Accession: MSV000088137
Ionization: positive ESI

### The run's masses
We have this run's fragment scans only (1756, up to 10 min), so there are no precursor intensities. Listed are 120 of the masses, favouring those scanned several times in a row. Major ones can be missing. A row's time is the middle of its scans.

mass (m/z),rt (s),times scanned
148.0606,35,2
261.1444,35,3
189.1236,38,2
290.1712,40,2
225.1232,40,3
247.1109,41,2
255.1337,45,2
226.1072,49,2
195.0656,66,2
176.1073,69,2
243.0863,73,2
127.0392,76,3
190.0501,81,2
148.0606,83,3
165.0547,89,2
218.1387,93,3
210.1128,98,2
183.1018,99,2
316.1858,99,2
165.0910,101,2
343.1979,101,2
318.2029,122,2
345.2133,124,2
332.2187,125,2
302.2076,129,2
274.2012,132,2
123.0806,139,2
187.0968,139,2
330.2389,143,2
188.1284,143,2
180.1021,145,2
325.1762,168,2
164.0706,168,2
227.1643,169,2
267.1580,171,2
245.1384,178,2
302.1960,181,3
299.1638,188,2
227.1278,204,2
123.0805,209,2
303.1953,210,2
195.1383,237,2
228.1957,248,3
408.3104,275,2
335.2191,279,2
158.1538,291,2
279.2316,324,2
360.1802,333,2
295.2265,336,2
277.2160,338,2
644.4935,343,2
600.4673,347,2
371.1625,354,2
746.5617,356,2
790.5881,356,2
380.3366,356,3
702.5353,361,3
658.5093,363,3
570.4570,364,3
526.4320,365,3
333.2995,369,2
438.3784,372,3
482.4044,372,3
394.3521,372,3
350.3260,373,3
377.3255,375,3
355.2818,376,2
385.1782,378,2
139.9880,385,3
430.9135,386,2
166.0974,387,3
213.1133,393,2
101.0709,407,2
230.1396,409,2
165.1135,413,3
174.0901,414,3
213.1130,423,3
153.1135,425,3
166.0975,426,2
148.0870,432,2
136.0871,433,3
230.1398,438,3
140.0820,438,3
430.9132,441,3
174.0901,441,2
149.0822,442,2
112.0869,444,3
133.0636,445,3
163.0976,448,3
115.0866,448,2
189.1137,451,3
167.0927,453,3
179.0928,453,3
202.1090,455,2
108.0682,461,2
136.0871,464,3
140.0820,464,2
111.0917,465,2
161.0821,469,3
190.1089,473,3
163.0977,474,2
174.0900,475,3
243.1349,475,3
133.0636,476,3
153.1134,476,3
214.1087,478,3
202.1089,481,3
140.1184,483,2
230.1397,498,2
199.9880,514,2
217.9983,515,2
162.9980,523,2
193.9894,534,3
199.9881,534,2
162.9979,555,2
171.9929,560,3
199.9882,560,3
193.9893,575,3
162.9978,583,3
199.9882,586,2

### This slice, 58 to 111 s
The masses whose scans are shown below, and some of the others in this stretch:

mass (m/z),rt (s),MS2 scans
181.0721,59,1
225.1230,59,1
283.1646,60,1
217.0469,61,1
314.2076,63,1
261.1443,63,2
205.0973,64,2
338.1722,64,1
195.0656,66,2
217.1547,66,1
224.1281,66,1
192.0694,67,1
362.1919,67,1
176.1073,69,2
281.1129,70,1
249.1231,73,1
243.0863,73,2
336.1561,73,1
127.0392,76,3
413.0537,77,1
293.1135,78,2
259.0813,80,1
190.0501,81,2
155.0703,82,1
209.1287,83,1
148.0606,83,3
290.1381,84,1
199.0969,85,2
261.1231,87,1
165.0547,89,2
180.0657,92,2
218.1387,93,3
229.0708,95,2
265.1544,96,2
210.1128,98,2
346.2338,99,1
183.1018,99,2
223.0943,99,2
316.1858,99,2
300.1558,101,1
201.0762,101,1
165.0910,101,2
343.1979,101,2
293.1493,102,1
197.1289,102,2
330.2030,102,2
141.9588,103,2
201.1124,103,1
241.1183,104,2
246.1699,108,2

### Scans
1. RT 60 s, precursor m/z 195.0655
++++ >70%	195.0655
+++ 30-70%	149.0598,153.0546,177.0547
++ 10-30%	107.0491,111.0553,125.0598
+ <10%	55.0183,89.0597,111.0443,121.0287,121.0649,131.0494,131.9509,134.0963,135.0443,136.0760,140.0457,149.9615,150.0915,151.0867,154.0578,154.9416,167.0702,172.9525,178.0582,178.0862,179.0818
C10H11O4+; most likely C10H10O4 as [M+H]+. No structure assigned. (p = 0.96).
Peak assignments: 55.0183 = C3H3O+; 107.0491 = C7H7O+; 111.0443 = C6H7O2+; 121.0287 = C7H5O2+; 121.0649 = C8H9O+; 125.0598 = C7H9O2+; 131.0494 = C9H7O+; 135.0443 = C8H7O2+; 149.0598 = C9H9O2+; 153.0546 = C8H9O3+; 167.0702 = C9H11O3+; 177.0547 = C10H9O3+; 195.0655 = precursor

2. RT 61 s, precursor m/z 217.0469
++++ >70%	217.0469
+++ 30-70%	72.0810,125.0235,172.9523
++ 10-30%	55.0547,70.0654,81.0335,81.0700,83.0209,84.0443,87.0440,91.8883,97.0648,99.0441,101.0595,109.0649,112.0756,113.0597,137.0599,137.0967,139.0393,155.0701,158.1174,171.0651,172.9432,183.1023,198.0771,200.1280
Comes out with scan 1, and the two masses fit one molecule, C10H10O4, as [M+H]+ there and [M+Na]+ here. From this scan alone: Small ions: 139.0393 C7H7O3+, 137.0599 C8H9O2+, 125.0235 C6H5O3+, 113.0597 C6H9O2+, 112.0756 C6H10NO+, 109.0649 C7H9O+, 99.0441 C5H7O2+, 97.0648 C6H9O+, 87.0440 C4H7O2+, 84.0443 C4H6NO+, 81.0700 C6H9+, 81.0335 C5H5O+, 72.0810 C4H10N+, 70.0654 C4H8N+, 55.0547 C4H7+.

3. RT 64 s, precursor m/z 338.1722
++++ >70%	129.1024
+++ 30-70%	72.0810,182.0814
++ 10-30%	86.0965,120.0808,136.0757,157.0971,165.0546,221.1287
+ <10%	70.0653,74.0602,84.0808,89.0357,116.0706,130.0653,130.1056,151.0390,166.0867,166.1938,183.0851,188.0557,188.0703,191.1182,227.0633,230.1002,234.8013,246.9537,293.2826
C16H24N3O5+; most likely C16H23N3O5 as [M+H]+. No structure assigned. (p = 0.98).
Possible structures for C16H23N3O5 [M+H]+ (probability): 0.19 Gly-Val-Tyr, CC(C)C(NC(=O)CN)C(=O)NC(Cc1ccc(O)cc1)C(=O)O; 0.04 Val-Gly-Tyr, CC(C)C(N)C(=O)NCC(=O)NC(Cc1ccc(O)cc1)C(=O)O; 0.77 something else
Peak assignments: 70.0653 = C4H8N+; 72.0810 = C4H10N+; 74.0602 = C3H8NO+; 84.0808 = C5H10N+; 86.0965 = C5H12N+; 116.0706 = C5H10NO2+; 120.0808 = C8H10N+; 129.1024 = C6H13N2O+; 130.0653 = C9H8N+; 136.0757 = C8H10NO+; 151.0390 = C8H7O3+; 157.0971 = C7H13N2O2+; 165.0546 = C9H9O3+; 166.0867 = C9H12NO2+; 182.0814 = C9H12NO3+; 188.0557 = C7H10NO5+; 188.0703 = C11H10NO2+; 191.1182 = C11H15N2O+; 221.1287 = C12H17N2O2+

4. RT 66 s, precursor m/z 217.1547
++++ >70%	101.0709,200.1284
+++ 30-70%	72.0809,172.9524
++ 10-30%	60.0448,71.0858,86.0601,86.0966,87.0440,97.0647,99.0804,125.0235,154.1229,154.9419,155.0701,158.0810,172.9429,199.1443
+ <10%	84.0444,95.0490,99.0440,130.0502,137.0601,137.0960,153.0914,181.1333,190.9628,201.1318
C10H21N2O3+; most likely C10H20N2O3 as [M+H]+. No structure assigned. (p = 0.91).
Possible structures for C10H20N2O3 [M+H]+ (probability): 0.19 CCCCCC(=O)NC(CCN)C(=O)O (in silico); 0.81 something else
Peak assignments: 60.0448 = C2H6NO+; 71.0858 = C5H11+; 72.0809 = C4H10N+; 84.0444 = C4H6NO+; 86.0601 = C4H8NO+; 86.0966 = C5H12N+; 87.0440 = C4H7O2+; 95.0490 = C6H7O+; 97.0647 = C6H9O+; 99.0440 = C5H7O2+; 99.0804 = C6H11O+; 101.0709 = C4H9N2O+; 130.0502 = C5H8NO3+; 137.0960 = C9H13O+; 153.0914 = C9H13O2+; 154.1229 = C9H16NO+; 158.0810 = C7H12NO3+; 181.1333 = C10H17N2O+; 199.1443 = C10H19N2O2+; 200.1284 = C10H18NO3+

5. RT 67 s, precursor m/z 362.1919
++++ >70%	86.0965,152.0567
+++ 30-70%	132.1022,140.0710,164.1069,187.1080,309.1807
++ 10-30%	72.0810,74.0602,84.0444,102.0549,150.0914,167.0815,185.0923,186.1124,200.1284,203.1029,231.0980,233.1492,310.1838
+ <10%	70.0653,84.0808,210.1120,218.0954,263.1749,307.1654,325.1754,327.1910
C15H28N3O7+; most likely C15H27N3O7 as [M+H]+. No structure assigned. (p = 0.95).
Peak assignments: 70.0653 = C4H8N+; 72.0810 = C4H10N+; 74.0602 = C3H8NO+; 84.0444 = C4H6NO+; 84.0808 = C5H10N+; 86.0965 = C5H12N+; 102.0549 = C4H8NO2+; 132.1022 = C6H14NO2+; 140.0710 = C7H10NO2+; 150.0914 = C9H12NO+; 164.1069 = C10H14NO+; 167.0815 = C8H11N2O2+; 185.0923 = C8H13N2O3+; 186.1124 = C9H16NO3+; 187.1080 = C8H15N2O3+; 200.1284 = C10H18NO3+; 203.1029 = C8H15N2O4+; 210.1120 = C11H16NO3+; 231.0980 = C9H15N2O5+; 233.1492 = C10H21N2O4+

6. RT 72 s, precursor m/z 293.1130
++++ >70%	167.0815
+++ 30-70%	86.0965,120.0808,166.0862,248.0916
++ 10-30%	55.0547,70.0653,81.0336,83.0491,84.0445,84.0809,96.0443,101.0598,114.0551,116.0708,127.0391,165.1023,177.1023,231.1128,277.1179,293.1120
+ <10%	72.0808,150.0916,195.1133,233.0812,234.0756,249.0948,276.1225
C14H17N2O5+; most likely C14H16N2O5 as [M+H]+. No structure assigned. (p = 0.87). Class: Carboxylic acids and derivatives.
Peak assignments: 55.0547 = C4H7+; 70.0653 = C4H8N+; 72.0808 = C4H10N+; 81.0336 = C5H5O+; 83.0491 = C5H7O+; 84.0445 = C4H6NO+; 84.0809 = C5H10N+; 86.0965 = C5H12N+; 96.0443 = C5H6NO+; 101.0598 = C5H9O2+; 114.0551 = C5H8NO2+; 116.0708 = C5H10NO2+; 120.0808 = C8H10N+; 127.0391 = C6H7O3+; 150.0916 = C9H12NO+; 165.1023 = C9H13N2O+; 166.0862 = C9H12NO2+; 167.0815 = C8H11N2O2+; 177.1023 = C10H13N2O+; 195.1133 = C10H15N2O2+; 231.1128 = C13H15N2O2+; 233.0812 = C13H13O4+; 234.0756 = C12H12NO4+; 248.0916 = C13H14NO4+; 293.1120 = precursor

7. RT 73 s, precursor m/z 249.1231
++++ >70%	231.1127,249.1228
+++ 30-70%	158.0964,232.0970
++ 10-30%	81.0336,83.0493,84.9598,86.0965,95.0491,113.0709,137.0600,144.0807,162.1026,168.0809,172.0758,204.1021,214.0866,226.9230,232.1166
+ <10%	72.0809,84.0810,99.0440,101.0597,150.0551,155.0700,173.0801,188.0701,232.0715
Ion formula C13H17N2O3+; adduct and structure open. (p = 0.97).
Peak assignments: 72.0809 = C4H10N+; 81.0336 = C5H5O+; 83.0493 = C5H7O+; 84.0810 = C5H10N+; 86.0965 = C5H12N+; 95.0491 = C6H7O+; 99.0440 = C5H7O2+; 101.0597 = C5H9O2+; 113.0709 = C5H9N2O+; 137.0600 = C8H9O2+; 144.0807 = C10H10N+; 150.0551 = C8H8NO2+; 155.0700 = C8H11O3+; 158.0964 = C11H12N+; 168.0809 = C12H10N+; 172.0758 = C11H10NO+; 188.0701 = C11H10NO2+; 204.1021 = C12H14NO2+; 214.0866 = C13H12NO2+; 231.1127 = C13H15N2O2+; 232.0970 = C13H14NO3+; 249.1228 = precursor

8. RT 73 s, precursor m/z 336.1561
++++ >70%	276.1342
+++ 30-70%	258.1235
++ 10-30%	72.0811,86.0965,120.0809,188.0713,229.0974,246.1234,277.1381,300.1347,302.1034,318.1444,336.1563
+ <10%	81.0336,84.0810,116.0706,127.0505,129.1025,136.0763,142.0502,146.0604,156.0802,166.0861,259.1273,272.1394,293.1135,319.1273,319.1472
Ranked ion formulas (unconfirmed): C16H22N3O5+ 0.68. The first would be C16H21N3O5 as [M+H]+. If C16H22N3O5+: peaks explained: 318.1444 C16H20N3O4+, 300.1347 C16H18N3O3+, 293.1135 C14H17N2O5+, 276.1342 C14H18N3O3+, 272.1394 C15H18N3O2+, 258.1235 C14H16N3O2+, 246.1234 C13H16N3O2+, 229.0974 C13H13N2O2+, 188.0713 C11H10NO2+, 166.0861 C9H12NO2+, 156.0802 C11H10N+, 146.0604 C9H8NO+, 142.0502 C6H8NO3+, 136.0763 C8H10NO+, 129.1025 C6H13N2O+, 127.0505 C5H7N2O2+, 120.0809 C8H10N+, 116.0706 C5H10NO2+, 86.0965 C5H12N+, 84.0810 C5H10N+, 81.0336 C5H5O+, 72.0811 C4H10N+. Losses from the precursor: 2 H2O to 300.1347, C2H4O2 to 276.1342.

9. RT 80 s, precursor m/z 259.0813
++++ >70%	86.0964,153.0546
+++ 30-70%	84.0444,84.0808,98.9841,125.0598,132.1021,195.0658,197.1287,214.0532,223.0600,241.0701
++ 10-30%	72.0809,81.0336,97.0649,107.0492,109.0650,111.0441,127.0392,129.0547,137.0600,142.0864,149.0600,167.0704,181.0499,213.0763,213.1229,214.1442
Losses from the precursor: H2O to 241.0701, 2 H2O to 223.0600, CH2O2 to 213.0763, CH2O2 + H2O to 195.0658. Small ions: 167.0704 C9H11O3+, 153.0546 C8H9O3+, 137.0600 C8H9O2+, 129.0547 C6H9O3+, 127.0392 C6H7O3+, 125.0598 C7H9O2+, 111.0441 C6H7O2+, 109.0650 C7H9O+, 107.0492 C7H7O+, 97.0649 C6H9O+, 84.0808 C5H10N+, 84.0444 C4H6NO+, 81.0336 C5H5O+, 72.0809 C4H10N+.

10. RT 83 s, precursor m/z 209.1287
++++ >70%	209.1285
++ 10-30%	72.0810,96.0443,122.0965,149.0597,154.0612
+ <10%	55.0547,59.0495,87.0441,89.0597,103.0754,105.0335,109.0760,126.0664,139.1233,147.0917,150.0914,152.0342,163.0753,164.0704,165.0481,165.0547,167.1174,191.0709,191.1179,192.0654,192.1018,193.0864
Ion formula probably C11H17N2O2+. (p = 0.64).
Peak assignments: 55.0547 = C4H7+; 59.0495 = C3H7O+; 72.0810 = C4H10N+; 87.0441 = C4H7O2+; 96.0443 = C5H6NO+; 103.0754 = C5H11O2+; 105.0335 = C7H5O+; 109.0760 = C6H9N2+; 122.0965 = C8H12N+; 139.1233 = C8H15N2+; 147.0917 = C9H11N2+; 149.0597 = C9H9O2+; 150.0914 = C9H12NO+; 163.0753 = C10H11O2+; 164.0704 = C9H10NO2+; 167.1174 = C9H15N2O+; 191.1179 = C11H15N2O+; 192.1018 = C11H14NO2+; 209.1285 = precursor

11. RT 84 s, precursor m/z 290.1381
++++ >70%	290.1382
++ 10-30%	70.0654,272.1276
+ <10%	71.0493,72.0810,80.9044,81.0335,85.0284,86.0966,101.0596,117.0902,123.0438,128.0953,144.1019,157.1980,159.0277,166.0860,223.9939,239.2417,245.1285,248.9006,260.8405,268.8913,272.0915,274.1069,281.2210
Ion formula probably C16H20NO4+. (p = 0.74).
Peak assignments: 70.0654 = C4H8N+; 71.0493 = C4H7O+; 72.0810 = C4H10N+; 81.0335 = C5H5O+; 85.0284 = C4H5O2+; 86.0966 = C5H12N+; 101.0596 = C5H9O2+; 117.0902 = C6H13O2+; 123.0438 = C7H7O2+; 144.1019 = C7H14NO2+; 166.0860 = C9H12NO2+; 272.1276 = C16H18NO3+; 274.1069 = C15H16NO4+; 290.1382 = precursor

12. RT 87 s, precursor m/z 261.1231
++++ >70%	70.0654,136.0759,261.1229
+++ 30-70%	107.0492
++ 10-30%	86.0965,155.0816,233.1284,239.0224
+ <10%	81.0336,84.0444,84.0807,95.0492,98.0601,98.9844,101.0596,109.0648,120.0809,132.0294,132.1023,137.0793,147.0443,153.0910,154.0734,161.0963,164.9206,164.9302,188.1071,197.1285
Formula C14H16N2O3, ion [M+H]+. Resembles cyclo(tyrosyl-prolyl) (O=C1C(Cc2ccc(O)cc2)N=C(O)C2CCCN12) but not peak for peak; possibly an isomer. Compound class: Organic acids and derivatives > Carboxylic acids and derivatives.
Peak assignments: 70.0654 = C4H8N+; 98.0601 = C5H8NO+; 107.0492 = C7H7O+; 136.0759 = C8H10NO+; 147.0443 = C9H7O2+; 155.0816 = C7H11N2O2+; 188.1071 = C12H14NO+; 233.1284 = C13H17N2O2+; 261.1229 = precursor

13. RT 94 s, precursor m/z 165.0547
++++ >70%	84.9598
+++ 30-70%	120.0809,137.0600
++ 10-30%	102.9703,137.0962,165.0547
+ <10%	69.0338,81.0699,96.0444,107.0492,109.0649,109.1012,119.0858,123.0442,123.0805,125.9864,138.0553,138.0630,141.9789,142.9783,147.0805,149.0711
Losses from the precursor: CO to 137.0600. Small ions: 137.0600 C8H9O2+, 123.0442 C7H7O2+, 109.0649 C7H9O+.

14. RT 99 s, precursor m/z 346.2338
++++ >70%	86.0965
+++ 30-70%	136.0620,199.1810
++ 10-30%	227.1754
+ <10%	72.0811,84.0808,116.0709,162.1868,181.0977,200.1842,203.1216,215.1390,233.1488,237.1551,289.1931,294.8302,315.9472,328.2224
C16H32N3O5+; most likely C16H31N3O5 as [M+H]+. No structure assigned. (p = 0.95). Class: Polypeptides.
Peak assignments: 72.0811 = C4H10N+; 86.0965 = C5H12N+; 116.0709 = C5H10NO2+; 199.1810 = C11H23N2O+; 215.1390 = C10H19N2O3+; 227.1754 = C12H23N2O2+; 233.1488 = C10H21N2O4+; 328.2224 = C16H30N3O4+

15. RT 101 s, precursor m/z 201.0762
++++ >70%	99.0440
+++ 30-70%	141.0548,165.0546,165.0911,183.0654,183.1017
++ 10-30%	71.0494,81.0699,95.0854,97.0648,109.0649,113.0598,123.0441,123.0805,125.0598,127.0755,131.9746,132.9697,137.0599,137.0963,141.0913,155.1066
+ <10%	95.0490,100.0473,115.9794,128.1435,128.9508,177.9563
C9H13O5+; most likely C9H12O5 as [M+H]+. No structure assigned. (p = 0.91).
Peak assignments: 71.0494 = C4H7O+; 81.0699 = C6H9+; 95.0490 = C6H7O+; 95.0854 = C7H11+; 97.0648 = C6H9O+; 99.0440 = C5H7O2+; 109.0649 = C7H9O+; 113.0598 = C6H9O2+; 123.0441 = C7H7O2+; 123.0805 = C8H11O+; 125.0598 = C7H9O2+; 127.0755 = C7H11O2+; 137.0599 = C8H9O2+; 141.0548 = C7H9O3+; 165.0546 = C9H9O3+; 183.0654 = C9H11O4+

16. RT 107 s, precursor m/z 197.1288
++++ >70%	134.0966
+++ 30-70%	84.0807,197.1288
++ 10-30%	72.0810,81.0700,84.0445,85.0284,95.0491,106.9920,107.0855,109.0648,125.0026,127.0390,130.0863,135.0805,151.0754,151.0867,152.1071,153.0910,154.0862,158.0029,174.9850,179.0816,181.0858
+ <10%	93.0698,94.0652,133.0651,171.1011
C10H17N2O2+; most likely C10H16N2O2 as [M+H]+. No structure assigned. A better scan would help confirm this. (p = 0.85).
Possible structures for C10H16N2O2 [M+H]+ (probability): 0.35 alpha-Amino-1H-pyrrole-1-hexanoic acid, NC(CCCCn1cccc1)C(=O)O; 0.03 Amyclenomycin, NC1C=CC(CCC(N)C(=O)O)C=C1; 0.62 something else
Peak assignments: 72.0810 = C4H10N+; 81.0700 = C6H9+; 84.0445 = C4H6NO+; 84.0807 = C5H10N+; 85.0284 = C4H5O2+; 93.0698 = C7H9+; 94.0652 = C6H8N+; 95.0491 = C6H7O+; 107.0855 = C8H11+; 109.0648 = C7H9O+; 130.0863 = C6H12NO2+; 133.0651 = C9H9O+; 134.0966 = C9H12N+; 135.0805 = C9H11O+; 151.0754 = C9H11O2+; 151.0867 = C8H11N2O+; 152.1071 = C9H14NO+; 153.0910 = C9H13O2+; 154.0862 = C8H12NO2+; 197.1288 = precursor

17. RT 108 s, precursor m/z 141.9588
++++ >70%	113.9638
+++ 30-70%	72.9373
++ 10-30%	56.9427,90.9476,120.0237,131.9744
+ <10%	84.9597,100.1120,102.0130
Likely inorganic or metal-containing ion. (p = 0.80)

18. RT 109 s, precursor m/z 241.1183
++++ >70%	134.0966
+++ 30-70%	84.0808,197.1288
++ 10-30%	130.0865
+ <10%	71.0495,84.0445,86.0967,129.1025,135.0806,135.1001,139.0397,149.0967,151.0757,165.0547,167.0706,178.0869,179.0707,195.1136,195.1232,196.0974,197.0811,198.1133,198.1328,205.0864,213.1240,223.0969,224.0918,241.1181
C11H17N2O4+; most likely C11H16N2O4 as [M+H]+. No structure assigned. (p = 0.85). Class: Carboxylic acids and derivatives.
Possible structures for C11H16N2O4 [M+H]+ (probability): 0.12 NC(CCCCn1cccc1C(=O)O)C(=O)O (in silico); 0.88 something else
Peak assignments: 71.0495 = C4H7O+; 84.0445 = C4H6NO+; 84.0808 = C5H10N+; 86.0967 = C5H12N+; 129.1025 = C6H13N2O+; 130.0865 = C6H12NO2+; 134.0966 = C9H12N+; 135.0806 = C9H11O+; 139.0397 = C7H7O3+; 149.0967 = C10H13O+; 151.0757 = C9H11O2+; 165.0547 = C9H9O3+; 167.0706 = C9H11O3+; 178.0869 = C10H12NO2+; 179.0707 = C10H11O3+; 195.1136 = C10H15N2O2+; 196.0974 = C10H14NO3+; 197.0811 = C10H13O4+; 197.1288 = C10H17N2O2+; 198.1133 = C10H16NO3+; 213.1240 = C10H17N2O3+; 224.0918 = C11H14NO4+; 241.1181 = precursor

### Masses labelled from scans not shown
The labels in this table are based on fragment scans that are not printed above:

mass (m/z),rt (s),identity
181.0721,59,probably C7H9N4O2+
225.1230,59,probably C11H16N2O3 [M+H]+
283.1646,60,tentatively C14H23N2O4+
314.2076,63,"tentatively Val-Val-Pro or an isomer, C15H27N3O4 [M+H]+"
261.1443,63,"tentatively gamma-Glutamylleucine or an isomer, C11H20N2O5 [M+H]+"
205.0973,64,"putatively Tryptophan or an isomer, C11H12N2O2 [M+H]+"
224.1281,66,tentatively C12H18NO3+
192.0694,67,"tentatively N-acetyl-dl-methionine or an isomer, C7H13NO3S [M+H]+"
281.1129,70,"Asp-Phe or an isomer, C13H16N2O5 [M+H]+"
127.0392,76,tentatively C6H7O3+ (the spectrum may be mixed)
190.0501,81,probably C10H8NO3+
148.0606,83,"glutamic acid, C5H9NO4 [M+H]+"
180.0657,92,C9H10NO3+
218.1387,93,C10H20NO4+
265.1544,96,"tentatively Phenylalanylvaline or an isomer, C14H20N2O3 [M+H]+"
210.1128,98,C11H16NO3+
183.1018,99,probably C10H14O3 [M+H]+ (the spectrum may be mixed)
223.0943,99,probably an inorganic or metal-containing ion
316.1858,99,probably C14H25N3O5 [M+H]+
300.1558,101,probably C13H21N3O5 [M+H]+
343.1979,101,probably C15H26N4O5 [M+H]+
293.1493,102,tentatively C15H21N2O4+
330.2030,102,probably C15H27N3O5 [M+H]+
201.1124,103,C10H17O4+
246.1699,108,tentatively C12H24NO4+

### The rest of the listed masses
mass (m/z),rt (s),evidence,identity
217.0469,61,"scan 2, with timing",probably [M+Na]+ of the molecule that gives 195.0656 (C10H10O4)
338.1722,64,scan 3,probably C16H23N3O5 [M+H]+
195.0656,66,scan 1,probably C10H10O4 [M+H]+
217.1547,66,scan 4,probably C10H20N2O3 [M+H]+
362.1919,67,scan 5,probably C15H27N3O7 [M+H]+
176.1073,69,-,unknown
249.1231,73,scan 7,C13H17N2O3+
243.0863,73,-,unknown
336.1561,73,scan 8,unknown
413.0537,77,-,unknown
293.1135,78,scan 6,probably C14H16N2O5 [M+H]+
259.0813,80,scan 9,unknown
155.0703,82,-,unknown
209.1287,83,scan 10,tentatively C11H17N2O2+
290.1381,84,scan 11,tentatively C16H20NO4+
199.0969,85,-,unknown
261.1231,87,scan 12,"tentatively cyclo(tyrosyl-prolyl) or an isomer, C14H16N2O3 [M+H]+"
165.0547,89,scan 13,unknown
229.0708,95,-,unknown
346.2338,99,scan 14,probably C16H31N3O5 [M+H]+
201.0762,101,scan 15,probably C9H12O5 [M+H]+
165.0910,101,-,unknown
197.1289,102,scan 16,probably C10H16N2O2 [M+H]+
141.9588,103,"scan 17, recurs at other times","probably an inorganic or metal-containing ion (perhaps background, or a peak's tail)"
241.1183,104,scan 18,probably C11H16N2O4 [M+H]+

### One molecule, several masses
- At 66 s, 2 masses probably come from one molecule, C10H10O4: 195.0656 [M+H]+ and 217.0469 [M+Na]+.